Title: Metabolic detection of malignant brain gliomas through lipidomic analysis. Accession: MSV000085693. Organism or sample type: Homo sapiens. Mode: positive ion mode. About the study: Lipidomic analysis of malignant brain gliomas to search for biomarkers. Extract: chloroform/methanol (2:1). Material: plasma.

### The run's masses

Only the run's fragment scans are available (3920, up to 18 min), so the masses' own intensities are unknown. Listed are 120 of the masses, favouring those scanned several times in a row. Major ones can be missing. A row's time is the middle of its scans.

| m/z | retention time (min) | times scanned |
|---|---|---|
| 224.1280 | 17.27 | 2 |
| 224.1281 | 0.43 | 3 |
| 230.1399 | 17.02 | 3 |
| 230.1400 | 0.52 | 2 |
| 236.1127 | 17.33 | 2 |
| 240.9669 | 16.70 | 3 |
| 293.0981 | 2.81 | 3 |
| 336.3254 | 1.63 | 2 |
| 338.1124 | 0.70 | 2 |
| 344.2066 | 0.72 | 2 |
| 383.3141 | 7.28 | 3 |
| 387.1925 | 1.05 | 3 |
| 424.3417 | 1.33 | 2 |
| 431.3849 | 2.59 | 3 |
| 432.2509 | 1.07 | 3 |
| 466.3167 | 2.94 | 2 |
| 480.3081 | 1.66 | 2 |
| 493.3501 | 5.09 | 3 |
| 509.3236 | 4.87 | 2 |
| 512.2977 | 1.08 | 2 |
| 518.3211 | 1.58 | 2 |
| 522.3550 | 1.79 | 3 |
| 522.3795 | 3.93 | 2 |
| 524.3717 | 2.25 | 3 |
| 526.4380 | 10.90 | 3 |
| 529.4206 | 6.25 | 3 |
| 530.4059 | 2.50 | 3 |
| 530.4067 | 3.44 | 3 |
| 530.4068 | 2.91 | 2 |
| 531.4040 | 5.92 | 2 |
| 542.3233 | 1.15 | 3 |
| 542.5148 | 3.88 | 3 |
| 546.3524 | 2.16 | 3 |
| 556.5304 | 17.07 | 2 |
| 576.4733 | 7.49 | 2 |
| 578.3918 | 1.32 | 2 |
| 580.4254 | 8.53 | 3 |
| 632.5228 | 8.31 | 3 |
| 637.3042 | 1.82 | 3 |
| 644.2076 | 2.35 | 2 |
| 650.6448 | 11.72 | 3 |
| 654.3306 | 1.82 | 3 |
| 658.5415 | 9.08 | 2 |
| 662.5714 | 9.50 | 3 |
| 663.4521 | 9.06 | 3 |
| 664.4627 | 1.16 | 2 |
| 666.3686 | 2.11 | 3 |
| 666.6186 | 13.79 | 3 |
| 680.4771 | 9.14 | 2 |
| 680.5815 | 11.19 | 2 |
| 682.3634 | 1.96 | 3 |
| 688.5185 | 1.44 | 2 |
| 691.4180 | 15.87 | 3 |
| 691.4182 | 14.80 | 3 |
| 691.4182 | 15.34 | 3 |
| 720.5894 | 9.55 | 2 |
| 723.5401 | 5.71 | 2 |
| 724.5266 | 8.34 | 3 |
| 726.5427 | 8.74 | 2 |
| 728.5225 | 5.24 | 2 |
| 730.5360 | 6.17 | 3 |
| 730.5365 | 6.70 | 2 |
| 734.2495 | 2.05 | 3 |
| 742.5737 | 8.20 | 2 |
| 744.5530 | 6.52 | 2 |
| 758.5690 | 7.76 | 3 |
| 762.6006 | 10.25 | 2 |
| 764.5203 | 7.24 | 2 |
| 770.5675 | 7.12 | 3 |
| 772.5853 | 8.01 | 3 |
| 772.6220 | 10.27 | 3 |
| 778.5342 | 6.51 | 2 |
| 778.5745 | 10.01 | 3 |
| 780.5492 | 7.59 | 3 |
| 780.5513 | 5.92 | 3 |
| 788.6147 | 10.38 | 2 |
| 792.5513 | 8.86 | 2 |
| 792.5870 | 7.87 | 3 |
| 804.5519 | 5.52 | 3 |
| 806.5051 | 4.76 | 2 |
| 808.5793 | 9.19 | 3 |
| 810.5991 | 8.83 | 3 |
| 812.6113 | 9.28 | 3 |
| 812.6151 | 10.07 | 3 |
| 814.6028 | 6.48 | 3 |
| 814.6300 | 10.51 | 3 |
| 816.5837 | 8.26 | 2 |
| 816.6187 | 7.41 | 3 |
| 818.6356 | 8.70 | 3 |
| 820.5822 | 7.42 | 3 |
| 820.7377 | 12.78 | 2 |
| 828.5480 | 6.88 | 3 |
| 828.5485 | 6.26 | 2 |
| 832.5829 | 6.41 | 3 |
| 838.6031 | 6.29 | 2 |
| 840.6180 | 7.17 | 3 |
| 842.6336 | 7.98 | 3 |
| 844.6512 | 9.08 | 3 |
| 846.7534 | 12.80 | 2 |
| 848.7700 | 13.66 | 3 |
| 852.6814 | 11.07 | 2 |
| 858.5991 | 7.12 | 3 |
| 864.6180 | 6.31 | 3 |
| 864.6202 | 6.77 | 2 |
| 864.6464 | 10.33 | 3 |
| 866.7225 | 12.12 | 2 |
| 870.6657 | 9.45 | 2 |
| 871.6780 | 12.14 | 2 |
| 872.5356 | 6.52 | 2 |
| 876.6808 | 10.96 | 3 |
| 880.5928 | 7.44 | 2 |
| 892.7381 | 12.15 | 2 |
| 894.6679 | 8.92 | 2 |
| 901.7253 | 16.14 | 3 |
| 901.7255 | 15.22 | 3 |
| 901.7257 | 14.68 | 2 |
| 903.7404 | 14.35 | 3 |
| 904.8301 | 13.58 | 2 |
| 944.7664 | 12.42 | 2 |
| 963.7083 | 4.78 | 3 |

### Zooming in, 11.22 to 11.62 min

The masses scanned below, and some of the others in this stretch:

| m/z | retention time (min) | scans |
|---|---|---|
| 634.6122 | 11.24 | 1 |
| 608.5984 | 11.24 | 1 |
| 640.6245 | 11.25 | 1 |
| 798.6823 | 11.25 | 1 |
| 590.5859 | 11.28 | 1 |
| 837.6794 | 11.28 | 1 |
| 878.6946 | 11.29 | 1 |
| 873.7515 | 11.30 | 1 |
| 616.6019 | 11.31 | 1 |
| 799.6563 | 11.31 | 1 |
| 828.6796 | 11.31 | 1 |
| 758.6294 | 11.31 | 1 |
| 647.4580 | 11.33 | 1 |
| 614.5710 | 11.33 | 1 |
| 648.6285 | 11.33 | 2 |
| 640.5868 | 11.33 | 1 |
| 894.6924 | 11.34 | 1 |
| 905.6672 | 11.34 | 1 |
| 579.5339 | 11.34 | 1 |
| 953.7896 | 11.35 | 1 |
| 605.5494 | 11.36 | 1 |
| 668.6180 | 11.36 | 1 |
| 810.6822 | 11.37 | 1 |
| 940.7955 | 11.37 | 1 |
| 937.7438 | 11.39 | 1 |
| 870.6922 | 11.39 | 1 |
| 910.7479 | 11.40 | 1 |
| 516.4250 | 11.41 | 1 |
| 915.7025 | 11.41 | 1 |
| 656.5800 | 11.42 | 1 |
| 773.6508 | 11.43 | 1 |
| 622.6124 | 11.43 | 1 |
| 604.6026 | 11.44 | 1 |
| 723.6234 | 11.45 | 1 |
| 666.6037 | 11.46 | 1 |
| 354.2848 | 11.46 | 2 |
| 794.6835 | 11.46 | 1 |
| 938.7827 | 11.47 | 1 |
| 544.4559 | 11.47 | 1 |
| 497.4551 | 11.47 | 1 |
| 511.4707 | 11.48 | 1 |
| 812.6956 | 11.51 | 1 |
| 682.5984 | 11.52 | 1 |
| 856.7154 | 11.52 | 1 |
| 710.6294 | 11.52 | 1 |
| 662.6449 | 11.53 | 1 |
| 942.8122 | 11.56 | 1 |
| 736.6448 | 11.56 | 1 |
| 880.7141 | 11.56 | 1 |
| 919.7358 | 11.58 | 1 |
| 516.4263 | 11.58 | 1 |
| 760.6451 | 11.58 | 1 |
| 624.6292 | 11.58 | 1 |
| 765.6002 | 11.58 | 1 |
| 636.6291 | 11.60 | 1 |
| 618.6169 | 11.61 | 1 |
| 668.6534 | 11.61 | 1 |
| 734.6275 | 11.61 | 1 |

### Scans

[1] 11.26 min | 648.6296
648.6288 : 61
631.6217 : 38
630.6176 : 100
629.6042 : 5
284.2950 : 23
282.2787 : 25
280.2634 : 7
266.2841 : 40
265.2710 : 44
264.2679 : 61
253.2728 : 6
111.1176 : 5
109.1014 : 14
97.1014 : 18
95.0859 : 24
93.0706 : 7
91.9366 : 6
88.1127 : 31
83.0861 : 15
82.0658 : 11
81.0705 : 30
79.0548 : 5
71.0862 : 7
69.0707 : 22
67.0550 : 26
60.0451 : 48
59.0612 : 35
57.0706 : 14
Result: Cer 18:1;O2/24:1, C42H81NO3, [M+H]+; ceramide by its class-specific fragments.
Annotated peaks: 57.0706: C4H9+; 60.0451: C2H6NO+; 67.0550: C5H7+; 69.0707: C5H9+; 71.0862: C5H11+; 79.0548: C6H7+; 81.0705: C6H9+; 82.0658: C5H8N+; 83.0861: C6H11+; 88.1127: C5H14N+; 93.0706: C7H9+; 95.0859: C7H11+; 97.1014: C7H13+; 109.1014: C8H13+; 111.1176: C8H15+; 264.2679: C18H34N+; 266.2841: C18H36N+; 280.2634: C18H34NO+; 282.2787: C18H36NO+; 284.2950: C18H38NO+; 630.6176: C42H80NO2+ loss of H2O; 648.6288: C42H82NO3+ precursor

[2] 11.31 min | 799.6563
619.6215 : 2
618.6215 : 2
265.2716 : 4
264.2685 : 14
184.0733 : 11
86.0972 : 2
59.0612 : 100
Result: Best ion formula, uncertain: C49H87N2O6+. Another ion of the same compound would help confirm this. (p = 0.73).
Annotated peaks: 59.0612: C2H7N2+; 264.2685: C18H34N+

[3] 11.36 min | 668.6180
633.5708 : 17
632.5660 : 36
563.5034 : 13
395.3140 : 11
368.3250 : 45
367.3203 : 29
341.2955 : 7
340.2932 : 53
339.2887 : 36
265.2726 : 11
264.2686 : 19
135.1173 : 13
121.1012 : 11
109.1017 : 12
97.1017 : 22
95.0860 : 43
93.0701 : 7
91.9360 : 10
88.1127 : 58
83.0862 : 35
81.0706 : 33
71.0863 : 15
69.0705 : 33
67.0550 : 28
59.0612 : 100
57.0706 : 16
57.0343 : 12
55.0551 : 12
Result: Ion formula C41H82NO5+; adduct and structure open. (p = 0.99). Likely class: Glycerolipids.
Annotated peaks: 55.0551: C4H7+; 57.0343: C3H5O+; 57.0706: C4H9+; 67.0550: C5H7+; 69.0705: C5H9+; 71.0863: C5H11+; 81.0706: C6H9+; 83.0862: C6H11+; 93.0701: C7H9+; 95.0860: C7H11+; 97.1017: C7H13+; 109.1017: C8H13+; 121.1012: C9H13+; 135.1173: C10H15+; 264.2686: C18H34N+; 339.2887: C21H39O3+; 367.3203: C23H43O3+

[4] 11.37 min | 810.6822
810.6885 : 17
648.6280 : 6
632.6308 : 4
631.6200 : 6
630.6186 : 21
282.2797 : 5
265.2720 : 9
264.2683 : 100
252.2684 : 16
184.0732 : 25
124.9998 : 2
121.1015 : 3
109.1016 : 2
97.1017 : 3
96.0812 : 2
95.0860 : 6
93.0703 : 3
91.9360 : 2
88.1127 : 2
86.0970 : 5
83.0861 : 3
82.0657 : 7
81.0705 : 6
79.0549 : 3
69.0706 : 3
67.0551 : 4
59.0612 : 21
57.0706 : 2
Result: Fragments are those of a hexosylceramide. Mass fits HexCer 18:1;O2/24:1, C48H91NO8, as [M+H]+.
Annotated peaks: 67.0551: C5H7+; 81.0705: C6H9+; 82.0657: C5H8N+; 95.0860: C7H11+; 252.2684: C17H34N+; 264.2683: C18H34N+; 282.2797: C18H36NO+; 630.6186: C42H80NO2+; 648.6280: C42H82NO3+; 810.6885: C48H92NO8+ precursor

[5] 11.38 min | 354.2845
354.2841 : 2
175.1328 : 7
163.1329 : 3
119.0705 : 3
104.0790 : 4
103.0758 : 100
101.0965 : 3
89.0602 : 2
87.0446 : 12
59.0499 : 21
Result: Likely formula C17H36O6 ([M+NH4]+, ion C17H40NO6+). (p = 0.95). Likely class: Organooxygen compounds.
Annotated peaks: 59.0499: C3H7O+; 87.0446: C4H7O2+; 103.0758: C5H11O2+; 175.1328: C9H19O3+; 354.2841: C17H40NO6+ precursor
Possible structures for C17H36O6 [M+NH4]+ (probability): CCCCOCCOCCOCOCCOCCOCCCC: 0.42; none of these: 0.58

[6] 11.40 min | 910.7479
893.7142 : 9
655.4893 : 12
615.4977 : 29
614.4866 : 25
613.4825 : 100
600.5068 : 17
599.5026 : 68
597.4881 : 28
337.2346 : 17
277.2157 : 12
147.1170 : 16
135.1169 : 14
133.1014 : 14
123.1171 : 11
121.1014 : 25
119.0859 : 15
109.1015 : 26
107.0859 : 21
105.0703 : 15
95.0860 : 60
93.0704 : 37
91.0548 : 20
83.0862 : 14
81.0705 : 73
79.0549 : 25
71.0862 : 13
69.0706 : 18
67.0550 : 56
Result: Best ion formula, uncertain: C57H100NO7+.
Annotated peaks: 67.0550: C5H7+; 69.0706: C5H9+; 71.0862: C5H11+; 79.0549: C6H7+; 81.0705: C6H9+; 83.0862: C6H11+; 91.0548: C7H7+; 93.0704: C7H9+; 95.0860: C7H11+; 105.0703: C8H9+; 107.0859: C8H11+; 109.1015: C8H13+; 119.0859: C9H11+; 121.1014: C9H13+; 123.1171: C9H15+; 133.1014: C10H13+; 135.1169: C10H15+; 147.1170: C11H15+; 277.2157: C18H29O2+; 597.4881: C39H65O4+; 599.5026: C39H67O4+; 613.4825: C39H65O5+; 615.4977: C39H67O5+

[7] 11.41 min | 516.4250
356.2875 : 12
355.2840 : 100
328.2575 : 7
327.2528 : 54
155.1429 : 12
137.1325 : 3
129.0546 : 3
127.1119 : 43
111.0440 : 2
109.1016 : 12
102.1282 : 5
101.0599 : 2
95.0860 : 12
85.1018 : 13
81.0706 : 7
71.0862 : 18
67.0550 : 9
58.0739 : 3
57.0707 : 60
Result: Likely formula C29H54O6 ([M+NH4]+, ion C29H58NO6+). (p = 0.98). Likely class: Glycerolipids.
Annotated peaks: 57.0707: C4H9+; 67.0550: C5H7+; 71.0862: C5H11+; 81.0706: C6H9+; 85.1018: C6H13+; 95.0860: C7H11+; 109.1016: C8H13+; 127.1119: C8H15O+; 155.1429: C10H19O+; 327.2528: C19H35O4+; 355.2840: C21H39O4+

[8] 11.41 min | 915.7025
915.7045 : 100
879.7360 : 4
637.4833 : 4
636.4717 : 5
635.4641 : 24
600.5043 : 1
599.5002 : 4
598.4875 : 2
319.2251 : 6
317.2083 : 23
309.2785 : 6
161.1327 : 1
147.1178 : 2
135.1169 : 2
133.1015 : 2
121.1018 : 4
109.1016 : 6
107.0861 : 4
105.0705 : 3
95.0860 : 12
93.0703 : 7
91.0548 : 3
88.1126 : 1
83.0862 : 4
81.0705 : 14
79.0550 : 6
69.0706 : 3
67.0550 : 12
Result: Likely formula C57H96O7 ([M+Na]+, ion C57H96NaO7+). (p = 0.79).
Annotated peaks: 67.0550: C5H7+; 69.0706: C5H9+; 79.0550: C6H7+; 81.0705: C6H9+; 83.0862: C6H11+; 91.0548: C7H7+; 93.0703: C7H9+; 95.0860: C7H11+; 105.0705: C8H9+; 107.0861: C8H11+; 109.1016: C8H13+; 121.1018: C9H13+; 133.1015: C10H13+; 135.1169: C10H15+; 147.1178: C11H15+; 161.1327: C12H17+; 317.2083: C18H30NaO3+; 319.2251: C18H32NaO3+; 599.5002: C37H68NaO4+; 635.4641: C39H64NaO5+; 636.4717: C39H65NaO5+•; 915.7045: C57H96NaO7+ precursor

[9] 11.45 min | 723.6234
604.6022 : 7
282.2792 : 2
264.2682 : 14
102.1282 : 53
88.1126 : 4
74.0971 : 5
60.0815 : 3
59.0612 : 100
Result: Best ion formula, uncertain: C43H83N2O6+. Another ion of the same compound would help confirm this. (p = 0.63).
Annotated peaks: 59.0612: C2H7N2+; 74.0971: C4H12N+; 102.1282: C6H16N+; 264.2682: C18H34N+; 604.6022: C40H78NO2+

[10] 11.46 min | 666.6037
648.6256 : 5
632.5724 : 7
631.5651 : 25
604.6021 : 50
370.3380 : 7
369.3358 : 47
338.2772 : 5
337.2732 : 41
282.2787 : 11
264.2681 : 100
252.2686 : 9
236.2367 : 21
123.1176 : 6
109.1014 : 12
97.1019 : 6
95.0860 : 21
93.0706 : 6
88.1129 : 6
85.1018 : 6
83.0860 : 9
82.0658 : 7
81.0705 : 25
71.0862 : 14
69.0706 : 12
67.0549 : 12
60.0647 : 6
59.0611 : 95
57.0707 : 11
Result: Best ion formula, uncertain: C41H80NO5+. (p = 0.88). Likely class: Glycerolipids. A better scan would help confirm this.
Annotated peaks: 57.0707: C4H9+; 67.0549: C5H7+; 69.0706: C5H9+; 71.0862: C5H11+; 81.0705: C6H9+; 83.0860: C6H11+; 85.1018: C6H13+; 93.0706: C7H9+; 95.0860: C7H11+; 97.1019: C7H13+; 109.1014: C8H13+; 123.1176: C9H15+; 236.2367: C16H30N+; 252.2686: C17H34N+; 264.2681: C18H34N+; 282.2787: C18H36NO+; 337.2732: C21H37O3+; 369.3358: C23H45O3+; 604.6021: C40H78NO2+ loss of CH2O3; 631.5651: C41H75O4+ loss of H2O + NH3

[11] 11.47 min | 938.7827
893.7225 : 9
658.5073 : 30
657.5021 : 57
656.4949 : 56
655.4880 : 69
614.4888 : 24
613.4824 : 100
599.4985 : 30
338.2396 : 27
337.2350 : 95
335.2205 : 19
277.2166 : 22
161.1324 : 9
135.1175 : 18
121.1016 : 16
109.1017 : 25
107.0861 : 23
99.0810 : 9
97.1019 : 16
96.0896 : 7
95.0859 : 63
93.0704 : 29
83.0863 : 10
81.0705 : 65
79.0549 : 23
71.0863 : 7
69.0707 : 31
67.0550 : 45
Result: By mass alone: 161.1324 C12H17+, 135.1175 C10H15+, 121.1016 C9H13+, 109.1017 C8H13+, 107.0861 C8H11+, 97.1019 C7H13+, 95.0859 C7H11+, 93.0704 C7H9+, 83.0863 C6H11+, 81.0705 C6H9+, 79.0549 C6H7+, 71.0863 C5H11+, 69.0707 C5H9+, 67.0550 C5H7+.

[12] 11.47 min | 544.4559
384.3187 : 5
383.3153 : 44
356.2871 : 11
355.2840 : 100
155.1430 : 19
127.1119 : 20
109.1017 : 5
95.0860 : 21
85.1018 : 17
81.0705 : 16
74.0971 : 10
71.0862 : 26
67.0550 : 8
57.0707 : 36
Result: Ion formula C31H62NO6+; adduct and structure open. (p = 1.00). Likely class: Glycerolipids.
Annotated peaks: 57.0707: C4H9+; 67.0550: C5H7+; 71.0862: C5H11+; 81.0705: C6H9+; 85.1018: C6H13+; 95.0860: C7H11+; 109.1017: C8H13+; 127.1119: C8H15O+; 155.1430: C10H19O+; 355.2840: C21H39O4+; 383.3153: C23H43O4+

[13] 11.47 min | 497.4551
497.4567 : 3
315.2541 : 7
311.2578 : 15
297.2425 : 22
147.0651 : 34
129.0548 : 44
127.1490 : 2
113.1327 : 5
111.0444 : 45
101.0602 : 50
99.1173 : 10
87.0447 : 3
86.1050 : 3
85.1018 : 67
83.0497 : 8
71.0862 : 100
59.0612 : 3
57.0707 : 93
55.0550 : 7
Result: Ion formula C31H61O4+; adduct and structure open. (p = 0.99). Likely class: Fatty Acyls.
Annotated peaks: 55.0550: C4H7+; 57.0707: C4H9+; 71.0862: C5H11+; 83.0497: C5H7O+; 85.1018: C6H13+; 99.1173: C7H15+; 101.0602: C5H9O2+; 111.0444: C6H7O2+; 113.1327: C8H17+; 129.0548: C6H9O3+; 147.0651: C6H11O4+; 297.2425: C18H33O3+; 311.2578: C19H35O3+; 315.2541: C18H35O4+; 497.4567: C31H61O4+ precursor

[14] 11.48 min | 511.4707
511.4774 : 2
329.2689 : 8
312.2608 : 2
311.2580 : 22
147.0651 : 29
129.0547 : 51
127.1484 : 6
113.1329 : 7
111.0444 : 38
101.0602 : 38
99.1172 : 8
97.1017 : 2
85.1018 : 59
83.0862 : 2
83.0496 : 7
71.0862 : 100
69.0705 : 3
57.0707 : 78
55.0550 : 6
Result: Ion formula C32H63O4+; adduct and structure open. (p = 0.99). Likely class: Fatty Acyls.
Annotated peaks: 55.0550: C4H7+; 57.0707: C4H9+; 71.0862: C5H11+; 83.0496: C5H7O+; 85.1018: C6H13+; 99.1172: C7H15+; 101.0602: C5H9O2+; 111.0444: C6H7O2+; 113.1329: C8H17+; 127.1484: C9H19+; 129.0547: C6H9O3+; 147.0651: C6H11O4+; 311.2580: C19H35O3+; 329.2689: C19H37O4+; 511.4774: C32H63O4+ precursor

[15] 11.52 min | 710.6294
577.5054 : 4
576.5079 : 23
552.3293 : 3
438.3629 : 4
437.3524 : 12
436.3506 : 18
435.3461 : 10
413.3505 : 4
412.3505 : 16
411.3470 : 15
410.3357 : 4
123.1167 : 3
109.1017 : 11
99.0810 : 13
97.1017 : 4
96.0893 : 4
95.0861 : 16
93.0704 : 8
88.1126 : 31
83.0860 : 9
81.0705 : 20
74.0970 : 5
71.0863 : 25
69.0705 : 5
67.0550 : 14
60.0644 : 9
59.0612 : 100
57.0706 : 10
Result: By mass alone: 109.1017 C8H13+, 95.0861 C7H11+, 93.0704 C7H9+, 88.1126 C5H14N+, 83.0860 C6H11+, 81.0705 C6H9+, 71.0863 C5H11+, 67.0550 C5H7+, 59.0612 C2H7N2+, 57.0706 C4H9+.

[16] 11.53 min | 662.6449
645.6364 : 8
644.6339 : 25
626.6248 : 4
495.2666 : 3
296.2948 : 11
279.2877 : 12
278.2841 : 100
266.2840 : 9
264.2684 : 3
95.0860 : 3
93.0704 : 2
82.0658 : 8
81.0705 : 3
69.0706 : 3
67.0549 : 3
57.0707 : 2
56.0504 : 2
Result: A weak lead: Cer 43:2;O2, C43H83NO3, [M+H]+. (p = 0.54).
Annotated peaks: 82.0658: C5H8N+; 266.2840: C18H36N+; 278.2841: C19H36N+; 296.2948: C19H38NO+; 626.6248: C43H80NO+ loss of 2 H2O; 644.6339: C43H82NO2+ loss of H2O

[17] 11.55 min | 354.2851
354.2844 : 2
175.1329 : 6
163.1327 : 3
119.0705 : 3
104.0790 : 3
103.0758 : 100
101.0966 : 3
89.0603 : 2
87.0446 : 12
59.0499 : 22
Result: Likely formula C17H36O6 ([M+NH4]+, ion C17H40NO6+). (p = 0.95). Likely class: Organooxygen compounds.
Annotated peaks: 59.0499: C3H7O+; 87.0446: C4H7O2+; 103.0758: C5H11O2+; 175.1329: C9H19O3+; 354.2844: C17H40NO6+ precursor
Possible structures for C17H36O6 [M+NH4]+ (probability): CCCCOCCOCCOCOCCOCCOCCCC: 0.42; none of these: 0.58

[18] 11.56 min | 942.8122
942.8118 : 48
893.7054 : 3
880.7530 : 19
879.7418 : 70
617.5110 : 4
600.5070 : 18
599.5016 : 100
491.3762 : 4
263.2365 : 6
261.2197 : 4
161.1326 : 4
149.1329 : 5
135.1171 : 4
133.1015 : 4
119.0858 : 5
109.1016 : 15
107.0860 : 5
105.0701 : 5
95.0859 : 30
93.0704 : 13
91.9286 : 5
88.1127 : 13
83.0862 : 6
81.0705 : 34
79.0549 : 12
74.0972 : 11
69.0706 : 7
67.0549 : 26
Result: Best ion formula, uncertain: C59H108NO7+. (p = 0.55).
Annotated peaks: 67.0549: C5H7+; 69.0706: C5H9+; 79.0549: C6H7+; 81.0705: C6H9+; 83.0862: C6H11+; 93.0704: C7H9+; 95.0859: C7H11+; 105.0701: C8H9+; 107.0860: C8H11+; 109.1016: C8H13+; 119.0858: C9H11+; 135.1171: C10H15+; 149.1329: C11H17+; 161.1326: C12H17+; 263.2365: C18H31O+; 879.7418: C57H99O6+; 880.7530: C57H100O6+•; 942.8118: C59H108NO7+ precursor

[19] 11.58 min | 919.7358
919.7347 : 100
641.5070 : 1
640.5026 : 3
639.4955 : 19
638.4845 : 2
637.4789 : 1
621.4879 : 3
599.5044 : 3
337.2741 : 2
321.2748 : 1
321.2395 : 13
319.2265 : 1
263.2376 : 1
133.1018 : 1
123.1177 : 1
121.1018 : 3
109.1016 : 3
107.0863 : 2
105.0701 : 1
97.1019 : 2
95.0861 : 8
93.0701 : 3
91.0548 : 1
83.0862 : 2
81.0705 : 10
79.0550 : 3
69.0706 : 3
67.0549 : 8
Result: Best ion formula, uncertain: C57H100NaO7+.
Annotated peaks: 67.0549: C5H7+; 69.0706: C5H9+; 79.0550: C6H7+; 81.0705: C6H9+; 83.0862: C6H11+; 91.0548: C7H7+; 93.0701: C7H9+; 95.0861: C7H11+; 97.1019: C7H13+; 107.0863: C8H11+; 109.1016: C8H13+; 121.1018: C9H13+; 123.1177: C9H15+; 133.1018: C10H13+; 263.2376: C18H31O+; 321.2395: C18H34NaO3+; 637.4789: C39H66NaO5+; 639.4955: C39H68NaO5+; 640.5026: C39H69NaO5+•; 919.7347: C57H100NaO7+ precursor

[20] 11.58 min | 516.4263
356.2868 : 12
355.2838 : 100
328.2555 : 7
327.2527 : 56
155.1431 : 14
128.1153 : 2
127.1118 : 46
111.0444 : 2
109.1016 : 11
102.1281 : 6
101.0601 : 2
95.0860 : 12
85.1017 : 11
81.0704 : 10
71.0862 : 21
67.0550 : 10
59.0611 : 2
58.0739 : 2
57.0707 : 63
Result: Ion formula C29H58NO6+; adduct and structure open. (p = 1.00). Likely class: Glycerolipids.
Annotated peaks: 57.0707: C4H9+; 67.0550: C5H7+; 71.0862: C5H11+; 81.0704: C6H9+; 85.1017: C6H13+; 95.0860: C7H11+; 109.1016: C8H13+; 127.1118: C8H15O+; 155.1431: C10H19O+; 327.2527: C19H35O4+; 355.2838: C21H39O4+

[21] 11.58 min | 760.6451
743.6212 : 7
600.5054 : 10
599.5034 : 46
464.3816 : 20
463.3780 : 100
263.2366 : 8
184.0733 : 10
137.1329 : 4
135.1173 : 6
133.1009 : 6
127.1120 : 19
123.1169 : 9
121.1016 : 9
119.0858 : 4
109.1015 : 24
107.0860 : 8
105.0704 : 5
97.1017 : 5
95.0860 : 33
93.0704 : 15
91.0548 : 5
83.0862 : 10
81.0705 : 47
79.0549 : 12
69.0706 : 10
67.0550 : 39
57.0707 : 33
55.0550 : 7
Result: triacylglycerol; TG 44:4; C47H82O6; [M+NH4]+.
Annotated peaks: 55.0550: C4H7+; 57.0707: C4H9+; 67.0550: C5H7+; 69.0706: C5H9+; 79.0549: C6H7+; 81.0705: C6H9+; 83.0862: C6H11+; 91.0548: C7H7+; 93.0704: C7H9+; 95.0860: C7H11+; 97.1017: C7H13+; 105.0704: C8H9+; 107.0860: C8H11+; 109.1015: C8H13+; 119.0858: C9H11+; 121.1016: C9H13+; 123.1169: C9H15+; 127.1120: C8H15O+; 133.1009: C10H13+; 135.1173: C10H15+; 137.1329: C10H17+; 263.2366: C18H31O+; 463.3780: C29H51O4+; 599.5034: C39H67O4+; 743.6212: C47H83O6+ loss of NH3

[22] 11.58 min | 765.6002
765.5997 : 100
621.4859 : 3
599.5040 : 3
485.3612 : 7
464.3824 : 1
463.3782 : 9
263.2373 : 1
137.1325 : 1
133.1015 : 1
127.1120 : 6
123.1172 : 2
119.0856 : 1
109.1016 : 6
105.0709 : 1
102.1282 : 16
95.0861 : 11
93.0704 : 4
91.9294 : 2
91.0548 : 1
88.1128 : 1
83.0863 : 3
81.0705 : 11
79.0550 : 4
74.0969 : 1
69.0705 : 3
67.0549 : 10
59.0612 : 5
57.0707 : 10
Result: Appears at about the same time as scan 21, and together they fit one molecule, C47H82O6, as [M+NH4]+ there and [M+Na]+ here. That would make the ion C47H82NaO6+.
Annotated peaks: 57.0707: C4H9+; 67.0549: C5H7+; 69.0705: C5H9+; 79.0550: C6H7+; 81.0705: C6H9+; 83.0863: C6H11+; 91.0548: C7H7+; 93.0704: C7H9+; 95.0861: C7H11+; 105.0709: C8H9+; 109.1016: C8H13+; 119.0856: C9H11+; 123.1172: C9H15+; 127.1120: C8H15O+; 133.1015: C10H13+; 137.1325: C10H17+; 621.4859: C39H66NaO4+; 765.5997: C47H82NaO6+ precursor

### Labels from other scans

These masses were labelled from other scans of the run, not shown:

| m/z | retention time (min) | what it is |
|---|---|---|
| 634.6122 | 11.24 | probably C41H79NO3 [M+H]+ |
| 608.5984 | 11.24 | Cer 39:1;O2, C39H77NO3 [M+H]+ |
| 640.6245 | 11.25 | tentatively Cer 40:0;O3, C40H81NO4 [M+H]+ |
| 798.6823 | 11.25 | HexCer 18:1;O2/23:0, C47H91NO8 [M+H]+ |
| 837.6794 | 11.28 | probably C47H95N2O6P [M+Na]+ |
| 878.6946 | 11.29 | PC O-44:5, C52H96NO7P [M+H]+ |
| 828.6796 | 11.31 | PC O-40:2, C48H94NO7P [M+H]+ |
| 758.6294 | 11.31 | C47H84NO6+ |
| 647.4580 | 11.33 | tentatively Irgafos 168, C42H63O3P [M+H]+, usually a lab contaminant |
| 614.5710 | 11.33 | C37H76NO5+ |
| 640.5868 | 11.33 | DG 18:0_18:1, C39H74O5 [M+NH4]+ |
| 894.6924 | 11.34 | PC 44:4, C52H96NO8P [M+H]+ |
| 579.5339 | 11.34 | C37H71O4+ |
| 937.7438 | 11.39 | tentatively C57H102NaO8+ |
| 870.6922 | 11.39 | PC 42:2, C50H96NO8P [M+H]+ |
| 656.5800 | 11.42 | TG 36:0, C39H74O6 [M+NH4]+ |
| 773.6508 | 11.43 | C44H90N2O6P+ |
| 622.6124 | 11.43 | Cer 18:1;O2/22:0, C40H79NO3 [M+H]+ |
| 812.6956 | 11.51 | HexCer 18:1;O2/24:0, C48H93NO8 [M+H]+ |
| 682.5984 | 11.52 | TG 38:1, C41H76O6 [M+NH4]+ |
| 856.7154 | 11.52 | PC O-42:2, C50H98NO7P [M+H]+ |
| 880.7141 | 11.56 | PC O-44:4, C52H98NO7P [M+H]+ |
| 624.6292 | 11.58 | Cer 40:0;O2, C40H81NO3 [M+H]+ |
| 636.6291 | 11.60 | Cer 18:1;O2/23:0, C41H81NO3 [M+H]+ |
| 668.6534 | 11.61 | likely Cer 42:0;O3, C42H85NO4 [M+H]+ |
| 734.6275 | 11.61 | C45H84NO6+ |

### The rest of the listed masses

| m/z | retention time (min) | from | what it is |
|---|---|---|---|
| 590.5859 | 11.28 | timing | probably [M+H-H2O]+ of the molecule that gives 608.5984 (Cer 39:1;O2) |
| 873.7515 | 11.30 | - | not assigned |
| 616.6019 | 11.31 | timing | probably [M+H-H2O]+ of the molecule that gives 634.6122 (C41H79NO3) |
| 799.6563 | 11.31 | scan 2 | tentatively C49H87N2O6+ |
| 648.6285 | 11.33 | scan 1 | Cer 18:1;O2/24:1, C42H81NO3 [M+H]+ |
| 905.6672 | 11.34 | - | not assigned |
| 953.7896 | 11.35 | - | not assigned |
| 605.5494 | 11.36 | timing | probably [M+H-H2O]+ of the molecule that gives 640.5868 (DG 18:0_18:1) |
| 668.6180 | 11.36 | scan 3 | C41H82NO5+ |
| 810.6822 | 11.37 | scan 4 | HexCer 18:1;O2/24:1, C48H91NO8 [M+H]+ |
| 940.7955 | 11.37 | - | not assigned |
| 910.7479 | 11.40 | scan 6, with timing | probably [M+NH4]+ of the molecule that gives 915.7025 (C57H96O7) |
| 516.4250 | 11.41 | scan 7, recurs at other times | probably C29H54O6 [M+NH4]+ (perhaps background, or a peak's tail) |
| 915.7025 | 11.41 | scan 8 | probably C57H96O7 [M+Na]+ |
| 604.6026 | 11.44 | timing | probably [M+H-H2O]+ of the molecule that gives 622.6124 (Cer 18:1;O2/22:0) |
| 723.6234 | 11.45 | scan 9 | tentatively C43H83N2O6+ |
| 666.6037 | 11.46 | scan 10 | tentatively C41H80NO5+ |
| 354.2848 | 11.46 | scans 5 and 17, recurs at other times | probably C17H36O6 [M+NH4]+ (perhaps background, or a peak's tail) |
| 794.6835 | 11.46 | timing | probably [M+H-H2O]+ of the molecule that gives 812.6956 (HexCer 18:1;O2/24:0) |
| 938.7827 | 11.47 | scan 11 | not assigned |
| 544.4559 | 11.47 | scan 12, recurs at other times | C31H62NO6+ (perhaps background, or a peak's tail) |
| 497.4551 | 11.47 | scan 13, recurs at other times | C31H61O4+ (perhaps background, or a peak's tail) |
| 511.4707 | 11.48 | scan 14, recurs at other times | C32H63O4+ (perhaps background, or a peak's tail) |
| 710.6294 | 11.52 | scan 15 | not assigned |
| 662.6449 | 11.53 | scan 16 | tentatively Cer 43:2;O2, C43H83NO3 [M+H]+ |
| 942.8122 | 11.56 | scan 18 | tentatively C59H108NO7+ |
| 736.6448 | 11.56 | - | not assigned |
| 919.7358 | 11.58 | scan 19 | tentatively C57H100NaO7+ |
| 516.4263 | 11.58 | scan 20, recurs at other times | C29H58NO6+ (perhaps background, or a peak's tail) |
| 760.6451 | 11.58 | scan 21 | TG 44:4, C47H82O6 [M+NH4]+ |
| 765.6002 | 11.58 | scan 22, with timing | probably [M+Na]+ of the molecule that gives 760.6451 (TG 44:4) |
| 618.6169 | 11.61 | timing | probably [M+H-H2O]+ of the molecule that gives 636.6291 (Cer 18:1;O2/23:0) |

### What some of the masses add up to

- At 11.24 min, 2 masses probably come from one molecule, C41H79NO3: 634.6122 [M+H]+ and 616.6019 [M+H-H2O]+.
- At 11.24 min, 2 masses probably come from one molecule, Cer 39:1;O2 (C39H77NO3): 608.5984 [M+H]+ and 590.5859 [M+H-H2O]+.
- At 11.33 min, 2 masses probably come from one molecule, DG 18:0_18:1 (C39H74O5): 640.5868 [M+NH4]+ and 605.5494 [M+H-H2O]+.
- At 11.41 min, 2 masses probably come from one molecule, C57H96O7: 915.7025 [M+Na]+ and 910.7479 [M+NH4]+.
- At 11.43 min, 2 masses probably come from one molecule, Cer 18:1;O2/22:0 (C40H79NO3): 622.6124 [M+H]+ and 604.6026 [M+H-H2O]+.
- At 11.51 min, 2 masses probably come from one molecule, HexCer 18:1;O2/24:0 (C48H93NO8): 812.6956 [M+H]+ and 794.6835 [M+H-H2O]+.
- At 11.58 min, 2 masses probably come from one molecule, TG 44:4 (C47H82O6): 760.6451 [M+NH4]+ and 765.6002 [M+Na]+.
- At 11.60 min, 2 masses probably come from one molecule, Cer 18:1;O2/23:0 (C41H81NO3): 636.6291 [M+H]+ and 618.6169 [M+H-H2O]+.